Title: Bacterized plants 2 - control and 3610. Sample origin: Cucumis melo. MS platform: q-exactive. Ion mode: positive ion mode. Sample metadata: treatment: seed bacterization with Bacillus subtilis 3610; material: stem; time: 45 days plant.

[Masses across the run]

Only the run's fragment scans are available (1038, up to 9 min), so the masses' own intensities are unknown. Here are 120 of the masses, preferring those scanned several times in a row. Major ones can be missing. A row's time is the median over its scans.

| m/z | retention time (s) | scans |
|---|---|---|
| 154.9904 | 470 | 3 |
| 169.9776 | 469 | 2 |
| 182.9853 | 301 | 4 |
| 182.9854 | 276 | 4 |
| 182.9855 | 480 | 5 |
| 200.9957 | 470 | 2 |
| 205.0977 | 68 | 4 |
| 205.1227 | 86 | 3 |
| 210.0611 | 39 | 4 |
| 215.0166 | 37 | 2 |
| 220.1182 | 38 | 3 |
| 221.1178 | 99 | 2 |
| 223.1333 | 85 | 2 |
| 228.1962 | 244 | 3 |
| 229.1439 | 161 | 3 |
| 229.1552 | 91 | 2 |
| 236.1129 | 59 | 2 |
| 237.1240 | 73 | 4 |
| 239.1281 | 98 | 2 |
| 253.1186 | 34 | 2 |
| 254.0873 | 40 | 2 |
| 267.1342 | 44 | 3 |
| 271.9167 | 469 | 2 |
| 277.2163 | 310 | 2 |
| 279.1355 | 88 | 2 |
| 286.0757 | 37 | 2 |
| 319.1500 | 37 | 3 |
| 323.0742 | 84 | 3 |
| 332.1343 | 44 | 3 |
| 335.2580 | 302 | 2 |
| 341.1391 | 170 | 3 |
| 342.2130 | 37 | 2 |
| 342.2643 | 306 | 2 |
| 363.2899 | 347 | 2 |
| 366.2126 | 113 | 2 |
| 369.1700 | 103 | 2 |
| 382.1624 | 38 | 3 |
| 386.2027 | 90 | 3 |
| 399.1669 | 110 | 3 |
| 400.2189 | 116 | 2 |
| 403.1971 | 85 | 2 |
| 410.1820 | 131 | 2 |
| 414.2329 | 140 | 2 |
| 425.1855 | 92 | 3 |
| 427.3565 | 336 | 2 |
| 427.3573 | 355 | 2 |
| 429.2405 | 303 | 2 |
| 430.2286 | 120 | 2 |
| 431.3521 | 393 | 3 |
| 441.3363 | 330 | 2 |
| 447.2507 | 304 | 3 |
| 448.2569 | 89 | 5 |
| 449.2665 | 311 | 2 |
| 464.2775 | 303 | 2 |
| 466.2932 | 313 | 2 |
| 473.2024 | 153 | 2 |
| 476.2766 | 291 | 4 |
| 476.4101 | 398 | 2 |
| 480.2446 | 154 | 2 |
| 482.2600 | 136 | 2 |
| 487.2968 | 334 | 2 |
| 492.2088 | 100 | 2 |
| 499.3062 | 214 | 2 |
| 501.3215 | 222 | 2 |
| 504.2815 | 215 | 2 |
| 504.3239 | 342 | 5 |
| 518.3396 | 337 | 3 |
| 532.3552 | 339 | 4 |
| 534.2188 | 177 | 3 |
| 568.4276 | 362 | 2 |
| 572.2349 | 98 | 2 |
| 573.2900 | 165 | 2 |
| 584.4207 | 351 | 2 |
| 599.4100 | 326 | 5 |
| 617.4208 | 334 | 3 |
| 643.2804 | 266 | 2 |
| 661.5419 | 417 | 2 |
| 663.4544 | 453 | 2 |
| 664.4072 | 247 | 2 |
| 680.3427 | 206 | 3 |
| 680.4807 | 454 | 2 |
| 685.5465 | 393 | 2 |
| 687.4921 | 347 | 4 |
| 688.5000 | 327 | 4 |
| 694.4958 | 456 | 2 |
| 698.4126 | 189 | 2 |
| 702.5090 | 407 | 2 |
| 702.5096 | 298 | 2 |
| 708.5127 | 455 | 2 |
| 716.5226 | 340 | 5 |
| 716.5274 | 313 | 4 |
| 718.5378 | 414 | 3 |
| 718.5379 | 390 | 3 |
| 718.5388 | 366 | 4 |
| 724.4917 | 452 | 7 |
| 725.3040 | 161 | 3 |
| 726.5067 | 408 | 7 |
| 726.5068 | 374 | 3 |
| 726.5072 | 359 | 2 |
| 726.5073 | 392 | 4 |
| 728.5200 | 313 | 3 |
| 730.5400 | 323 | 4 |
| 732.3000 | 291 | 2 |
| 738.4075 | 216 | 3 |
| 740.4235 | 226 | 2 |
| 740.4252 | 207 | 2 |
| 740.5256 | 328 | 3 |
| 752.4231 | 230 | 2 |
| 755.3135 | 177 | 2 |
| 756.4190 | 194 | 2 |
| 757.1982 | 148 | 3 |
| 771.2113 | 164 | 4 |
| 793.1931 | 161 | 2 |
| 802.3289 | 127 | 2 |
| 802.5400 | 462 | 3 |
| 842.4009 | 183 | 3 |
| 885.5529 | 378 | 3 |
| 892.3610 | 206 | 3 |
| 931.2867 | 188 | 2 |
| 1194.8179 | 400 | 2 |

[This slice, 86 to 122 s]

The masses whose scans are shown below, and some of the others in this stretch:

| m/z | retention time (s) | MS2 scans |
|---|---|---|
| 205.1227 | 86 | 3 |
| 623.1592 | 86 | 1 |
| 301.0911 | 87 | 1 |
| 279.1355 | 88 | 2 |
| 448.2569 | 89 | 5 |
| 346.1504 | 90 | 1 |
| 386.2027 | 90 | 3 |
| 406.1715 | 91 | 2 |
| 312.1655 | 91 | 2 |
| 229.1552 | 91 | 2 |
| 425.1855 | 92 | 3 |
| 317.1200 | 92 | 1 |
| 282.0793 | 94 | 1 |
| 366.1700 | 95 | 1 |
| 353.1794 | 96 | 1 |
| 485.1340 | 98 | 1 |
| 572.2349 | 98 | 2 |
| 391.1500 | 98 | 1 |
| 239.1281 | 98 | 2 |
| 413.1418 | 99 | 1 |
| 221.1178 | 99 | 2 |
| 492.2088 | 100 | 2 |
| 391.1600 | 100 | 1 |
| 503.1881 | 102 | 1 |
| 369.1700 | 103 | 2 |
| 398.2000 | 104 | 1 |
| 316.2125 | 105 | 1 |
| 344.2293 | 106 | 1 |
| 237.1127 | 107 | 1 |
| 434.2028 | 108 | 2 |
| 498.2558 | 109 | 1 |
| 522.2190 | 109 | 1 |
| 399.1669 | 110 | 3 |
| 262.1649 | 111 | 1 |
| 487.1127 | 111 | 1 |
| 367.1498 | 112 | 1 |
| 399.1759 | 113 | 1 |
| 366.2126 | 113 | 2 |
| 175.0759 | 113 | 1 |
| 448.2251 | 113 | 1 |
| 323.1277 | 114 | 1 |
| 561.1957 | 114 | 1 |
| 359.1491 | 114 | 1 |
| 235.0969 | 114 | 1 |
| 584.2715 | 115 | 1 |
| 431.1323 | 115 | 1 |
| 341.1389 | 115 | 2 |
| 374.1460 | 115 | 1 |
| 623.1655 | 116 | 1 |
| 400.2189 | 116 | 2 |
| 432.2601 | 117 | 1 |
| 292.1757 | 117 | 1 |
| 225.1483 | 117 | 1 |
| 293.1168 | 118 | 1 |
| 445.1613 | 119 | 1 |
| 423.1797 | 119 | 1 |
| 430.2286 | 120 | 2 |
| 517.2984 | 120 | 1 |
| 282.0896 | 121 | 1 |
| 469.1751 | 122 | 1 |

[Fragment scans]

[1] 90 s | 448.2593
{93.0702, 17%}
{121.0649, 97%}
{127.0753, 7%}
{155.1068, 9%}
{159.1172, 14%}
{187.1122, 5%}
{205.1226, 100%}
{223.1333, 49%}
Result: Fragments with one fitting formula: 159.1172 C12H15+, 155.1068 C9H15O2+, 127.0753 C7H11O2+, 121.0649 C8H9O+, 93.0702 C7H9+. No confident formula. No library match.

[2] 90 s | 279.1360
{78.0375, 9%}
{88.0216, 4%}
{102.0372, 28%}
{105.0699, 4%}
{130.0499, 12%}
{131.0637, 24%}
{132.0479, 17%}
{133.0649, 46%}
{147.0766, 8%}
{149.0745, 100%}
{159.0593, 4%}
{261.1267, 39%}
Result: Fragments with one fitting formula: 147.0766 C5H11N2O3+, 130.0499 C5H8NO3+. No confident formula. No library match.

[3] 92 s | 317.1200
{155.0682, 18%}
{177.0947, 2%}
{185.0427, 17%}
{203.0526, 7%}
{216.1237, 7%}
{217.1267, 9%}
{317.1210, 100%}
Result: Likely formula C12H22O8 ([M+Na]+, ion C12H22NaO8+).
Assigned peaks:
- 155.0682 = C6H12NaO3+
- 185.0427 = C6H10NaO5+
- 203.0526 = C6H12NaO6+
- 317.1210 = precursor

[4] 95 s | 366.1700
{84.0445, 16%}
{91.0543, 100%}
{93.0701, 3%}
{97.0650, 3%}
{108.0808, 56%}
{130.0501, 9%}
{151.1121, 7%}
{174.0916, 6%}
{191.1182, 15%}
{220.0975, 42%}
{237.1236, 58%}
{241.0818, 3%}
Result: Formula candidates: C14H28N3O6S+, score 0.55. If right, neutral C14H27N3O6S, [M+H]+. If C14H28N3O6S+: fragment formulas: 237.1236 C12H17N2O3+, 220.0975 C12H14NO3+, 191.1182 C11H15N2O+, 174.0916 C11H12NO+, 151.1121 C10H15O+, 130.0501 C5H8NO3+, 108.0808 C7H10N+, 91.0543 C7H7+, 84.0445 C4H6NO+. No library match.

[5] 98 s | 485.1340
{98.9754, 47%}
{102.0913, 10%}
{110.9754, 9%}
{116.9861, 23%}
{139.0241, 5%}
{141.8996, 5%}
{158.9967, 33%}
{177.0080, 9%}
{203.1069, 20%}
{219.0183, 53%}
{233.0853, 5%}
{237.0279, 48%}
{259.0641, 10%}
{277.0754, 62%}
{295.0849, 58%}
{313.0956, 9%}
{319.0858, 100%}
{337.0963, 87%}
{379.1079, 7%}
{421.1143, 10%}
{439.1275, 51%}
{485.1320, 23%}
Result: Neutral losses: CH2O2 to 439.1275. Fragments with one fitting formula: 102.0913 C5H12NO+. No confident formula. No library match.

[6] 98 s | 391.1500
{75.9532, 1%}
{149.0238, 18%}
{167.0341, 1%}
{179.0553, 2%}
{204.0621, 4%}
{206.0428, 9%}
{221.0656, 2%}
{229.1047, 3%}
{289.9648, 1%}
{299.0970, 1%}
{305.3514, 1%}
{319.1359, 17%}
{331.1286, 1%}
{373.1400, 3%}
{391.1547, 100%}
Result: Neutral losses: H2O to 373.1400. Formula candidates: C15H29NaO8P+, score 0.85. If right, neutral C15H29O8P, [M+Na]+. If C15H29NaO8P+: fragments: 373.1400 C15H27NaO7P+, 331.1286 C13H25NaO6P+, 229.1047 C9H18NaO5+, 167.0341 C8H7O4+, 149.0238 C8H5O3+. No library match.

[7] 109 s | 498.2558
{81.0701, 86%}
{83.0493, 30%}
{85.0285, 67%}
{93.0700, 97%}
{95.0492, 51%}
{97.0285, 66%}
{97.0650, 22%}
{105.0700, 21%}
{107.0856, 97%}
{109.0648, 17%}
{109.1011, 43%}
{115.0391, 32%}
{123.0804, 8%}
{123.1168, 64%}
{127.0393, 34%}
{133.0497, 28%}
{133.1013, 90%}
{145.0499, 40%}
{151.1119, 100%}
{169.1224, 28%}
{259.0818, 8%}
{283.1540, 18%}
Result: Likely formula C21H36O12 ([M+NH4]+, ion C21H40NO12+).
Assigned peaks:
- 81.0701 = C6H9+
- 83.0493 = C5H7O+
- 85.0285 = C4H5O2+
- 93.0700 = C7H9+
- 95.0492 = C6H7O+
- 97.0285 = C5H5O2+
- 97.0650 = C6H9O+
- 105.0700 = C8H9+
- 107.0856 = C8H11+
- 109.0648 = C7H9O+
- 109.1011 = C8H13+
- 115.0391 = C5H7O3+
- 123.0804 = C8H11O+
- 123.1168 = C9H15+
- 127.0393 = C6H7O3+
- 133.0497 = C5H9O4+
- 133.1013 = C10H13+
- 145.0499 = C6H9O4+
- 151.1119 = C10H15O+
- 169.1224 = C10H17O2+
- 259.0818 = C11H15O7+

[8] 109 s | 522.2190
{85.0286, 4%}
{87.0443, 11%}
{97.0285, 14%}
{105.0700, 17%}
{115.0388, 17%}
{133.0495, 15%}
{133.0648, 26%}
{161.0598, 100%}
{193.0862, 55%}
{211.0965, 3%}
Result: Likely formula C22H32O13 ([M+NH4]+, ion C22H36NO13+). Class: Organooxygen compounds.
Candidates for C22H32O13 [M+NH4]+, with the chance of each:
- Tinosinen, COc1cc(C=CCO)cc(OC)c1OC1OC(CO)C(O)C(OC2OCC(O)(CO)C2O)C1O (28%)
- COc1cc(C=CCO)cc(OC)c1OC1OC(CO)C(O)C(O)C1OC1OCC(O)(CO)C1O (19%)
- COc1cc(C=CCO)cc(OC2OC(CO)C(O)C(O)C2OC2OCC(O)(CO)C2O)c1OC (5%)
- COc1cc(C=CCO)cc(OC)c1OC1OCC(O)(COC2OC(CO)C(O)C(O)C2O)C1O (5%)
- COc1cc(C=CCO)cc(OC)c1OC1OC(COC2OCC(O)(CO)C2O)C(O)C(O)C1O (5%)
- none of these (38%)
Assigned peaks:
- 85.0286 = C4H5O2+
- 87.0443 = C4H7O2+
- 97.0285 = C5H5O2+
- 105.0700 = C8H9+
- 115.0388 = C5H7O3+
- 133.0495 = C5H9O4+
- 133.0648 = C9H9O+
- 161.0598 = C10H9O2+
- 193.0862 = C11H13O3+

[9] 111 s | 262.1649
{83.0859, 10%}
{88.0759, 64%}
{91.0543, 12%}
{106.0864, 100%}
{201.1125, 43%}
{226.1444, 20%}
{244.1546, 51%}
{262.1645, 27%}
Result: Likely formula C12H23NO5 ([M+H]+, ion C12H24NO5+). Class: Fatty Acyls.
Candidates for C12H23NO5 [M+H]+, with the chance of each:
- O=C(O)CCCCCCC(=O)OCCNCCO (in silico) (13%)
- O=C(O)CCCCCCC(=O)N(CCO)CCO (in silico) (6%)
- none of these (81%)
Assigned peaks:
- 83.0859 = C6H11+
- 88.0759 = C4H10NO+
- 91.0543 = C7H7+
- 106.0864 = C4H12NO2+
- 201.1125 = C10H17O4+ loss of C2H7NO
- 226.1444 = C12H20NO3+ loss of 2 H2O
- 244.1546 = C12H22NO4+ loss of H2O
- 262.1645 = precursor

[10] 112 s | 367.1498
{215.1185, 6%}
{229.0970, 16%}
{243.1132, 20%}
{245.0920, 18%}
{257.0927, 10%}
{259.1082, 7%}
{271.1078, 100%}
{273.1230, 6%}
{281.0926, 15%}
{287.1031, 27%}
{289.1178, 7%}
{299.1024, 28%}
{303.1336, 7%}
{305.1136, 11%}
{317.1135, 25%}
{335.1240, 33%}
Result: Likely formula C17H22N2O7 ([M+H]+, ion C17H23N2O7+).
Assigned peaks:
- 215.1185 = C13H15N2O+
- 229.0970 = C13H13N2O2+
- 243.1132 = C14H15N2O2+
- 245.0920 = C13H13N2O3+
- 257.0927 = C14H13N2O3+
- 259.1082 = C14H15N2O3+
- 271.1078 = C15H15N2O3+
- 273.1230 = C15H17N2O3+ loss of C2H6O4
- 281.0926 = C16H13N2O3+
- 287.1031 = C15H15N2O4+
- 289.1178 = C15H17N2O4+ loss of C2H6O3
- 299.1024 = C16H15N2O4+
- 303.1336 = C16H19N2O4+ loss of CH2O2 + H2O
- 305.1136 = C15H17N2O5+ loss of C2H6O2
- 317.1135 = C16H17N2O5+
- 335.1240 = C16H19N2O6+ loss of CH4O

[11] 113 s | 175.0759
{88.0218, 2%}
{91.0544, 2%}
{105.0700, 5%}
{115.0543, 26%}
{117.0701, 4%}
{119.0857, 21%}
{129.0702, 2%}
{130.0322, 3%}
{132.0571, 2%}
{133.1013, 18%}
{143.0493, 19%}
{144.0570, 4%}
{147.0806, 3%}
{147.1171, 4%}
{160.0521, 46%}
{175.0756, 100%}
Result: Composition C11H11O2+; not identified further.
Candidates, with the chance of each:
- Dehydrozingerone, COc1cc(C=CC(C)=O)ccc1O as [M+H-H2O]+ (27%)
- 8-Methoxynaphthalene-1-ol, COc1cccc2cccc(O)c12 as [M+H]+ (6%)
- none of these (67%)
Assigned peaks:
- 91.0544 = C7H7+ loss of C4H4O2
- 105.0700 = C8H9+ loss of C3H2O2
- 115.0543 = C9H7+ loss of C2H4O2
- 117.0701 = C9H9+ loss of C2H2O2
- 119.0857 = C9H11+ loss of C2O2
- 143.0493 = C10H7O+ loss of CH4O
- 147.0806 = C10H11O+ loss of CO
- 160.0521 = C10H8O2+•
- 175.0756 = precursor

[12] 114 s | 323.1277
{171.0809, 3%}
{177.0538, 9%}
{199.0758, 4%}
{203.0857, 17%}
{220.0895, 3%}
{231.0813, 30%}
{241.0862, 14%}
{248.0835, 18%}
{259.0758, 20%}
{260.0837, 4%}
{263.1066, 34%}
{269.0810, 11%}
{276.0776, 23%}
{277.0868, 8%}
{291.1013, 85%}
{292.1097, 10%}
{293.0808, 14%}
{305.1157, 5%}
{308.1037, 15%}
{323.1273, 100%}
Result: Composition C20H19O4+; not identified further.
Assigned peaks:
- 177.0538 = C10H9O3+
- 199.0758 = C13H11O2+
- 203.0857 = C16H11+
- 231.0813 = C17H11O+ loss of C3H8O3
- 241.0862 = C15H13O3+ loss of C5H6O
- 248.0835 = C17H12O2+•
- 259.0758 = C18H11O2+
- 263.1066 = C18H15O2+ loss of C2H4O2
- 269.0810 = C16H13O4+ loss of C4H6
- 276.0776 = C18H12O3+•
- 277.0868 = C18H13O3+ loss of C2H6O
- 291.1013 = C19H15O3+ loss of CH4O
- 292.1097 = C19H16O3+•
- 293.0808 = C18H13O4+ loss of C2H6
- 308.1037 = C19H16O4+•
- 323.1273 = precursor

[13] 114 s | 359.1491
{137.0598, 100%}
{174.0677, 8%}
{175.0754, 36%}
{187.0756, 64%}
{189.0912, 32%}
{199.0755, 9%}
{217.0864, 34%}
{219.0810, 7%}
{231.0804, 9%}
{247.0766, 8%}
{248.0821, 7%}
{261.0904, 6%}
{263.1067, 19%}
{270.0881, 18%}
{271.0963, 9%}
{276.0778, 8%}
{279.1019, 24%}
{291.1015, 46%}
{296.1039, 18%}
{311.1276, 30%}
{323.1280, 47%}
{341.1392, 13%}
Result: [M+H]+, C20H22O6, COc1cc(C2OCC3C(c4ccc(O)c(OC)c4)OCC23)ccc1O, pinoresinol [level 2]. Class: Lignans, neolignans and related compounds / Furanoid lignans.
Assigned peaks:
- 137.0598 = C8H9O2+
- 175.0754 = C11H11O2+
- 187.0756 = C12H11O2+
- 189.0912 = C12H13O2+
- 199.0755 = C13H11O2+
- 217.0864 = C13H13O3+
- 231.0804 = C17H11O+
- 263.1067 = C18H15O2+
- 270.0881 = C16H14O4+•
- 271.0963 = C16H15O4+ loss of C4H8O2
- 279.1019 = C18H15O3+
- 291.1015 = C19H15O3+
- 296.1039 = C18H16O4+•
- 311.1276 = C19H19O4+ loss of CH4O2
- 323.1280 = C20H19O4+ loss of 2 H2O
- 341.1392 = C20H21O5+ loss of H2O

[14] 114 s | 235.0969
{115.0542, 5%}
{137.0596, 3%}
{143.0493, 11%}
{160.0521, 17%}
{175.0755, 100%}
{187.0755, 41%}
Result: Composition C13H15O4+; not identified further.
Assigned peaks:
- 115.0542 = C9H7+
- 143.0493 = C10H7O+ loss of C3H8O3
- 160.0521 = C10H8O2+•
- 175.0755 = C11H11O2+ loss of C2H4O2
- 187.0755 = C12H11O2+ loss of CH4O2

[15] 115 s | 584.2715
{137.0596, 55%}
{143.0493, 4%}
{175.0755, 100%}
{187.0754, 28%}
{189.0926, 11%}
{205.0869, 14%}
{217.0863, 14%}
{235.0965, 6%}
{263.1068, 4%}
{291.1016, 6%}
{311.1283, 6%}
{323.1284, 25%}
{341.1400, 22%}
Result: Likely formula C28H38O12 ([M+NH4]+, ion C28H42NO12+). Class: Lignan glycosides.
Assigned peaks:
- 137.0596 = C8H9O2+
- 143.0493 = C10H7O+
- 175.0755 = C11H11O2+
- 187.0754 = C12H11O2+
- 205.0869 = C12H13O3+
- 217.0863 = C13H13O3+
- 235.0965 = C13H15O4+
- 291.1016 = C19H15O3+
- 311.1283 = C19H19O4+

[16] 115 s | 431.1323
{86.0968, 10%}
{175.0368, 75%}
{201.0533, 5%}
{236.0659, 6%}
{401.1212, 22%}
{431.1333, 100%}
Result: Neutral losses: CH2O to 401.1212. Fragments with one fitting formula: 86.0968 C5H12N+. No confident formula. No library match.

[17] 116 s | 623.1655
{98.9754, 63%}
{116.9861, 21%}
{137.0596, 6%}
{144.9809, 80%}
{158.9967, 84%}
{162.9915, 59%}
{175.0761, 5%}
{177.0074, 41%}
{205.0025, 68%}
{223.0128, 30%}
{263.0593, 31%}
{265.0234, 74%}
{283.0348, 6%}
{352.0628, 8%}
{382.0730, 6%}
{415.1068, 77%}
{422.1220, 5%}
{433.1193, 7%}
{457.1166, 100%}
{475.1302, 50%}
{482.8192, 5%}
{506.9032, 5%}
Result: Formula candidates: C25H37O14P2+, score 0.23. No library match.

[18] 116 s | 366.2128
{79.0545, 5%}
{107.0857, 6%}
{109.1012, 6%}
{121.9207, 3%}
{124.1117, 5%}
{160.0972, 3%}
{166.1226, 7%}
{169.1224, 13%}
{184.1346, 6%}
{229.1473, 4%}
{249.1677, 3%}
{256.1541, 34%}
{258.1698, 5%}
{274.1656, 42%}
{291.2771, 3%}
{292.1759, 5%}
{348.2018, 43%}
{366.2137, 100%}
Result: Likely formula C16H31NO8 ([M+H]+, ion C16H32NO8+).
Assigned peaks:
- 79.0545 = C6H7+
- 107.0857 = C8H11+
- 109.1012 = C8H13+
- 124.1117 = C8H14N+
- 160.0972 = C7H14NO3+
- 166.1226 = C10H16NO+
- 169.1224 = C10H17O2+
- 256.1541 = C13H22NO4+
- 258.1698 = C13H24NO4+
- 274.1656 = C13H24NO5+ loss of C3H8O3
- 292.1759 = C13H26NO6+ loss of C3H6O2
- 348.2018 = C16H30NO7+ loss of H2O
- 366.2137 = precursor

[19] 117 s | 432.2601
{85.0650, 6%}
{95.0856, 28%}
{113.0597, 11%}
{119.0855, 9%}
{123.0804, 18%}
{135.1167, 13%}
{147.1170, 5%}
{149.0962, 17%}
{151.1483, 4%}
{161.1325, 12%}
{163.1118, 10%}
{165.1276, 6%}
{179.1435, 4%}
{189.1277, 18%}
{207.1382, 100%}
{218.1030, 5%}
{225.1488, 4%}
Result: Likely formula C21H34O8 ([M+NH4]+, ion C21H38NO8+).
Assigned peaks:
- 85.0650 = C5H9O+
- 95.0856 = C7H11+
- 113.0597 = C6H9O2+
- 119.0855 = C9H11+
- 123.0804 = C8H11O+
- 135.1167 = C10H15+
- 147.1170 = C11H15+
- 149.0962 = C10H13O+
- 151.1483 = C11H19+
- 161.1325 = C12H17+
- 163.1118 = C11H15O+
- 165.1276 = C11H17O+
- 179.1435 = C12H19O+
- 189.1277 = C13H17O+
- 207.1382 = C13H19O2+
- 218.1030 = C9H16NO5+
- 225.1488 = C13H21O3+

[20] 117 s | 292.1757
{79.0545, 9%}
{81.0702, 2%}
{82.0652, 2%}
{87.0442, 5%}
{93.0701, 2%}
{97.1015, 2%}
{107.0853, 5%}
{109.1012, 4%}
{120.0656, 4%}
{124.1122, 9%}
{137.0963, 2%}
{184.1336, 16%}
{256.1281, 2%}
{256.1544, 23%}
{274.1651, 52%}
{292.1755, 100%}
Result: Composition C13H26NO6+; not identified further.
Candidates for C13H25NO6 [M+H]+, with the chance of each:
- O=C(O)CCCCCCCC(=O)NC(CO)(CO)CO (in silico) (7%)
- O=C(O)CCCCCCCC(=O)NCC(O)C(O)CO (in silico) (3%)
- none of these (90%)
Assigned peaks:
- 79.0545 = C6H7+
- 82.0652 = C5H8N+
- 87.0442 = C4H7O2+
- 107.0853 = C8H11+
- 109.1012 = C8H13+
- 120.0656 = C4H10NO3+
- 124.1122 = C8H14N+
- 184.1336 = C10H18NO2+
- 256.1544 = C13H22NO4+ loss of 2 H2O
- 274.1651 = C13H24NO5+ loss of H2O
- 292.1755 = precursor

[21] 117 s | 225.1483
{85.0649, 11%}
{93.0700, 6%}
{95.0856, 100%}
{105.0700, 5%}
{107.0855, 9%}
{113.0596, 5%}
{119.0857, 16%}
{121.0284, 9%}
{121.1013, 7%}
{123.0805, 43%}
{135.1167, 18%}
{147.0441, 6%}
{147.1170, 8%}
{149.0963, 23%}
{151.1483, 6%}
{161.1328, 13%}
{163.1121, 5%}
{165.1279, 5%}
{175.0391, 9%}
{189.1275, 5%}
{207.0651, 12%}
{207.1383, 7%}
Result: Likely formula C13H20O3 ([M+H]+, ion C13H21O3+).
Assigned peaks:
- 85.0649 = C5H9O+
- 93.0700 = C7H9+
- 95.0856 = C7H11+
- 105.0700 = C8H9+
- 107.0855 = C8H11+
- 113.0596 = C6H9O2+
- 119.0857 = C9H11+
- 121.0284 = C7H5O2+
- 121.1013 = C9H13+
- 123.0805 = C8H11O+
- 135.1167 = C10H15+ loss of C3H6O3
- 147.1170 = C11H15+ loss of C2H6O3
- 149.0963 = C10H13O+ loss of C3H8O2
- 151.1483 = C11H19+ loss of C2H2O3
- 161.1328 = C12H17+ loss of CH2O2 + H2O
- 163.1121 = C11H15O+ loss of C2H6O2
- 165.1279 = C11H17O+ loss of C2H4O2
- 189.1275 = C13H17O+ loss of 2 H2O
- 207.1383 = C13H19O2+ loss of H2O

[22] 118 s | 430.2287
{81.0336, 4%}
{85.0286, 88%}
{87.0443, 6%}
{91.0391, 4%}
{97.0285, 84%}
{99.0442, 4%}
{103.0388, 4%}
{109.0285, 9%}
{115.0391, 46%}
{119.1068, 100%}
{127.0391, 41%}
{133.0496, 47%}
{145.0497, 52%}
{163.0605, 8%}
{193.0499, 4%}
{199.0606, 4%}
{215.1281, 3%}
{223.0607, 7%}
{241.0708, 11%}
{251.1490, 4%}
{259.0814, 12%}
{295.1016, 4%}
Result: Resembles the [M+NH4]+ spectrum of 3-Hexenylvicianoside (CCC=CCCOC1OC(COC2OCC(O)C(O)C2O)C(O)C(O)C1O, m/z 412.2177); the precursor differs by +H2O. 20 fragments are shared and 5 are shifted. Ion formula C17H36NO11+. The scaffold is a hypothesis.
Assigned peaks:
- 85.0286 = C4H5O2+
- 87.0443 = C4H7O2+
- 91.0391 = C3H7O3+
- 97.0285 = C5H5O2+
- 99.0442 = C5H7O2+
- 103.0388 = C4H7O3+
- 109.0285 = C6H5O2+
- 115.0391 = C5H7O3+
- 119.1068 = C6H15O2+
- 127.0391 = C6H7O3+
- 133.0496 = C5H9O4+
- 145.0497 = C6H9O4+
- 163.0605 = C6H11O5+
- 193.0499 = C10H9O4+
- 199.0606 = C9H11O5+
- 215.1281 = C11H19O4+
- 223.0607 = C11H11O5+
- 251.1490 = C11H23O6+

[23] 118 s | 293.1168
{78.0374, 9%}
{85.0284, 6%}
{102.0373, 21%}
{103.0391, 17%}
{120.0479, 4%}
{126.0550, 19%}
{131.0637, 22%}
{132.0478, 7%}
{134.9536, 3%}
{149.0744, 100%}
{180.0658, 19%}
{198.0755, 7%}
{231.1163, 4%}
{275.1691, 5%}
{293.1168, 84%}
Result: Composition C11H21N2O5S+; not identified further.
Assigned peaks:
- 78.0374 = C2H8NS+
- 85.0284 = C4H5O2+
- 102.0373 = C4H8NS+
- 103.0391 = C4H7O3+
- 120.0479 = C4H10NOS+
- 126.0550 = C6H8NO2+
- 131.0637 = C5H11N2S+
- 132.0478 = C5H10NOS+
- 149.0744 = C5H13N2OS+
- 180.0658 = C9H10NO3+
- 198.0755 = C9H12NO4+
- 293.1168 = precursor

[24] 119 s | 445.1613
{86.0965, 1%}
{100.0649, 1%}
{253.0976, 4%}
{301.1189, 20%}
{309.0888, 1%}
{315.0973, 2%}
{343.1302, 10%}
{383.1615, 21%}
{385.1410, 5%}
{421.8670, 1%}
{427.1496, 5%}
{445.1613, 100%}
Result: Likely formula C17H30N2O8S ([M+Na]+, ion C17H30N2NaO8S+). This ion alone may not settle the call.
Assigned peaks:
- 86.0965 = C5H12N+
- 253.0976 = C10H18N2NaO2S+
- 309.0888 = C12H18N2NaO4S+
- 343.1302 = C13H24N2NaO5S+
- 383.1615 = C16H28N2NaO5S+ loss of CH2O3
- 385.1410 = C15H26N2NaO6S+ loss of C2H4O2
- 427.1496 = C17H28N2NaO7S+ loss of H2O
- 445.1613 = precursor

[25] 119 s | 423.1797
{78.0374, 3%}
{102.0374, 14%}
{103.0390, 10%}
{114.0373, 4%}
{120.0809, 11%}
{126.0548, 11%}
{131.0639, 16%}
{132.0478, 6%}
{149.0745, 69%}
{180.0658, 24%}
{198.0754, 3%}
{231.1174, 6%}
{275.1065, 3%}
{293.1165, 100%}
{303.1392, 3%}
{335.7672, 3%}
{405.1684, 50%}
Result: Comes out with scan 24, and the two masses fit one molecule, C17H30N2O8S, as [M+Na]+ there and [M+H]+ here. So this ion is probably C17H31N2O8S+.
Candidates for C17H30N2O8S [M+H]+, with the chance of each:
- CC(C)(CO)C(O)C(=O)NCCC(=O)NCCSC(=O)CC(O)CCC(=O)O (11%)
- CC(O)(CC(=O)O)CC(=O)SCCNC(=O)CCNC(=O)C(O)C(C)(C)CO (in silico) (5%)
- none of these (84%)
Assigned peaks:
- 102.0374 = C4H8NS+
- 103.0390 = C4H7O3+
- 120.0809 = C8H10N+
- 126.0548 = C6H8NO2+
- 131.0639 = C5H11N2S+
- 132.0478 = C5H10NOS+
- 149.0745 = C5H13N2OS+
- 180.0658 = C9H10NO3+
- 293.1165 = C11H21N2O5S+
- 405.1684 = C17H29N2O7S+ loss of H2O

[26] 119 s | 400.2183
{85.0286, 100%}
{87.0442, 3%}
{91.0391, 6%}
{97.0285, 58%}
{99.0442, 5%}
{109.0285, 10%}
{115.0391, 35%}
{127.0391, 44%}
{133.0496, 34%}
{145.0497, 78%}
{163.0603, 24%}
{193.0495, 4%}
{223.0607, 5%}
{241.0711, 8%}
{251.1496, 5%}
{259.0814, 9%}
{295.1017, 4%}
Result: Likely formula C16H30O10 ([M+NH4]+, ion C16H34NO10+). Class: Fatty Acyls.
Candidates for C16H30O10 [M+NH4]+, with the chance of each:
- CC(C)CCOC1OC(COC2OCC(O)C(O)C2O)C(O)C(O)C1O (13%)
- CCCCCOC1OC(COC2OCC(O)C(O)C2O)C(O)C(O)C1O (in silico) (7%)
- none of these (80%)
Assigned peaks:
- 85.0286 = C4H5O2+
- 91.0391 = C3H7O3+
- 97.0285 = C5H5O2+
- 99.0442 = C5H7O2+
- 109.0285 = C6H5O2+
- 115.0391 = C5H7O3+
- 127.0391 = C6H7O3+
- 133.0496 = C5H9O4+
- 145.0497 = C6H9O4+
- 163.0603 = C6H11O5+
- 251.1496 = C11H23O6+

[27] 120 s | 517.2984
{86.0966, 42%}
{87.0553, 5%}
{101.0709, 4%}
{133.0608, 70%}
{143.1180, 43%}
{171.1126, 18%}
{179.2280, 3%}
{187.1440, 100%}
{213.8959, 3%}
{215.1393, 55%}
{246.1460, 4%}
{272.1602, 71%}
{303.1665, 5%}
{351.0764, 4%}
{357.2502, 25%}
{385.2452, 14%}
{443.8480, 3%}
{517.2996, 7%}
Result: Fragments with one fitting formula: 143.1180 C7H15N2O+, 87.0553 C3H7N2O+, 86.0966 C5H12N+. Formula candidates: C22H41N6O8+, score 0.09. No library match.

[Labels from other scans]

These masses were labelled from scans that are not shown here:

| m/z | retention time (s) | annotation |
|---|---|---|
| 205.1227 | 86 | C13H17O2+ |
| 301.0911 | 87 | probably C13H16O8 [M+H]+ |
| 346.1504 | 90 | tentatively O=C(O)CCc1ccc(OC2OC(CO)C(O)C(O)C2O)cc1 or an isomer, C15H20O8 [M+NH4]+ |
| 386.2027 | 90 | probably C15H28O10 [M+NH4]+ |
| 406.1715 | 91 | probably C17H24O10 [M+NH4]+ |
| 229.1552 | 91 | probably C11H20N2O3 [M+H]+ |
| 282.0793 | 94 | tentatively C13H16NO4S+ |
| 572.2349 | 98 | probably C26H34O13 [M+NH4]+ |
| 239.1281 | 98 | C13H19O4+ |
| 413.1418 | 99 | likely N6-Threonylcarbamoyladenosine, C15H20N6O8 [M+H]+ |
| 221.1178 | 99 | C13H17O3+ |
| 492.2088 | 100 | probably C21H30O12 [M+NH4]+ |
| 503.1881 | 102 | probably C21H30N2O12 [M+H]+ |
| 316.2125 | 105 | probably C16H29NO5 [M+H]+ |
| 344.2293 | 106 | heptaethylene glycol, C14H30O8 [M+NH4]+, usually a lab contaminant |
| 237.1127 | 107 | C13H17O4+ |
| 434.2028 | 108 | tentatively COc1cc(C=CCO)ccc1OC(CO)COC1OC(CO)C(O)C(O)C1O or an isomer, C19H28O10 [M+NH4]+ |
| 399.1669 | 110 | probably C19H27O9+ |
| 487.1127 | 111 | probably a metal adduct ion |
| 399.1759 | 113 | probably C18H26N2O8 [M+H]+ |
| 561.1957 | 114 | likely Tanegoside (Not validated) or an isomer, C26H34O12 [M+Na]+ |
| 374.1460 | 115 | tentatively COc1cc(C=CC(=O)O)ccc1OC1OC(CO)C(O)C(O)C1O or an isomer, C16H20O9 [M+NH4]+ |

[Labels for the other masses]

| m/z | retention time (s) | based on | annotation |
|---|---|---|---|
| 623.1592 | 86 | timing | probably [2M+Na]+ of the molecule that gives 301.0911 (C13H16O8) |
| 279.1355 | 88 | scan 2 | unlabelled |
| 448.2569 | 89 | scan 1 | unlabelled |
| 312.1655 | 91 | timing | probably [M+NH4]+ of the molecule that gives 317.1200 (C12H22O8) |
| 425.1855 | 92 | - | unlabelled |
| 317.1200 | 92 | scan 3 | probably C12H22O8 [M+Na]+ |
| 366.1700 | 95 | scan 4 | unlabelled |
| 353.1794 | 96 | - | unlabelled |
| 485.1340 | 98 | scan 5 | unlabelled |
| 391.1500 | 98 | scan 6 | unlabelled |
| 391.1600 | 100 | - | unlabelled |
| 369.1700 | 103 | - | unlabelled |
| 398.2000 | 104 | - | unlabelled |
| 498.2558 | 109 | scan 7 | probably C21H36O12 [M+NH4]+ |
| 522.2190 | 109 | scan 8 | probably C22H32O13 [M+NH4]+ |
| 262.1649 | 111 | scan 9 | probably C12H23NO5 [M+H]+ |
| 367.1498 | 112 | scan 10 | probably C17H22N2O7 [M+H]+ |
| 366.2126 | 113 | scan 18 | probably C16H31NO8 [M+H]+ |
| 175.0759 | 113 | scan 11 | C11H11O2+ |
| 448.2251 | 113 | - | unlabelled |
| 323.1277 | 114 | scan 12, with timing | probably [M+H-2H2O]+ of the molecule that gives 359.1491 (putatively pinoresinol) |
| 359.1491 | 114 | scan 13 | putatively pinoresinol, C20H22O6 [M+H]+ |
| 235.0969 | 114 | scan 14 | C13H15O4+ |
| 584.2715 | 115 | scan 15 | probably C28H38O12 [M+NH4]+ |
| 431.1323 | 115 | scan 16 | unlabelled |
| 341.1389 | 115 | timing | probably [M+H-H2O]+ of the molecule that gives 359.1491 (putatively pinoresinol) |
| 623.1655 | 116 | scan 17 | unlabelled |
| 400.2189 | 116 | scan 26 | probably C16H30O10 [M+NH4]+ |
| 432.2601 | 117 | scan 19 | probably C21H34O8 [M+NH4]+ |
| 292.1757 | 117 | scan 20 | C13H26NO6+ |
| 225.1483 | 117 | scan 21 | probably C13H20O3 [M+H]+ |
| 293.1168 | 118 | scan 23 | C11H21N2O5S+ |
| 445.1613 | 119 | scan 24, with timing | probably [M+Na]+ of the molecule that gives 423.1797 (C17H30N2O8S) |
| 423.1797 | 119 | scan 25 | probably C17H30N2O8S [M+H]+ |
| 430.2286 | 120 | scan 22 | C17H36NO11+ |
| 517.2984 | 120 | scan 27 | unlabelled |
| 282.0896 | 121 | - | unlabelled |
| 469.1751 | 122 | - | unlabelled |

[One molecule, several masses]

- At 87 s, 2 masses probably come from one molecule, C13H16O8: 301.0911 [M+H]+ and 623.1592 [2M+Na]+.
- At 92 s, 2 masses probably come from one molecule, C12H22O8: 317.1200 [M+Na]+ and 312.1655 [M+NH4]+.
- At 114 s, 3 masses probably come from one molecule, putatively pinoresinol (C20H22O6): 359.1491 [M+H]+, 341.1389 [M+H-H2O]+ and 323.1277 [M+H-2H2O]+.
- At 119 s, 2 masses probably come from one molecule, C17H30N2O8S: 423.1797 [M+H]+ and 445.1613 [M+Na]+.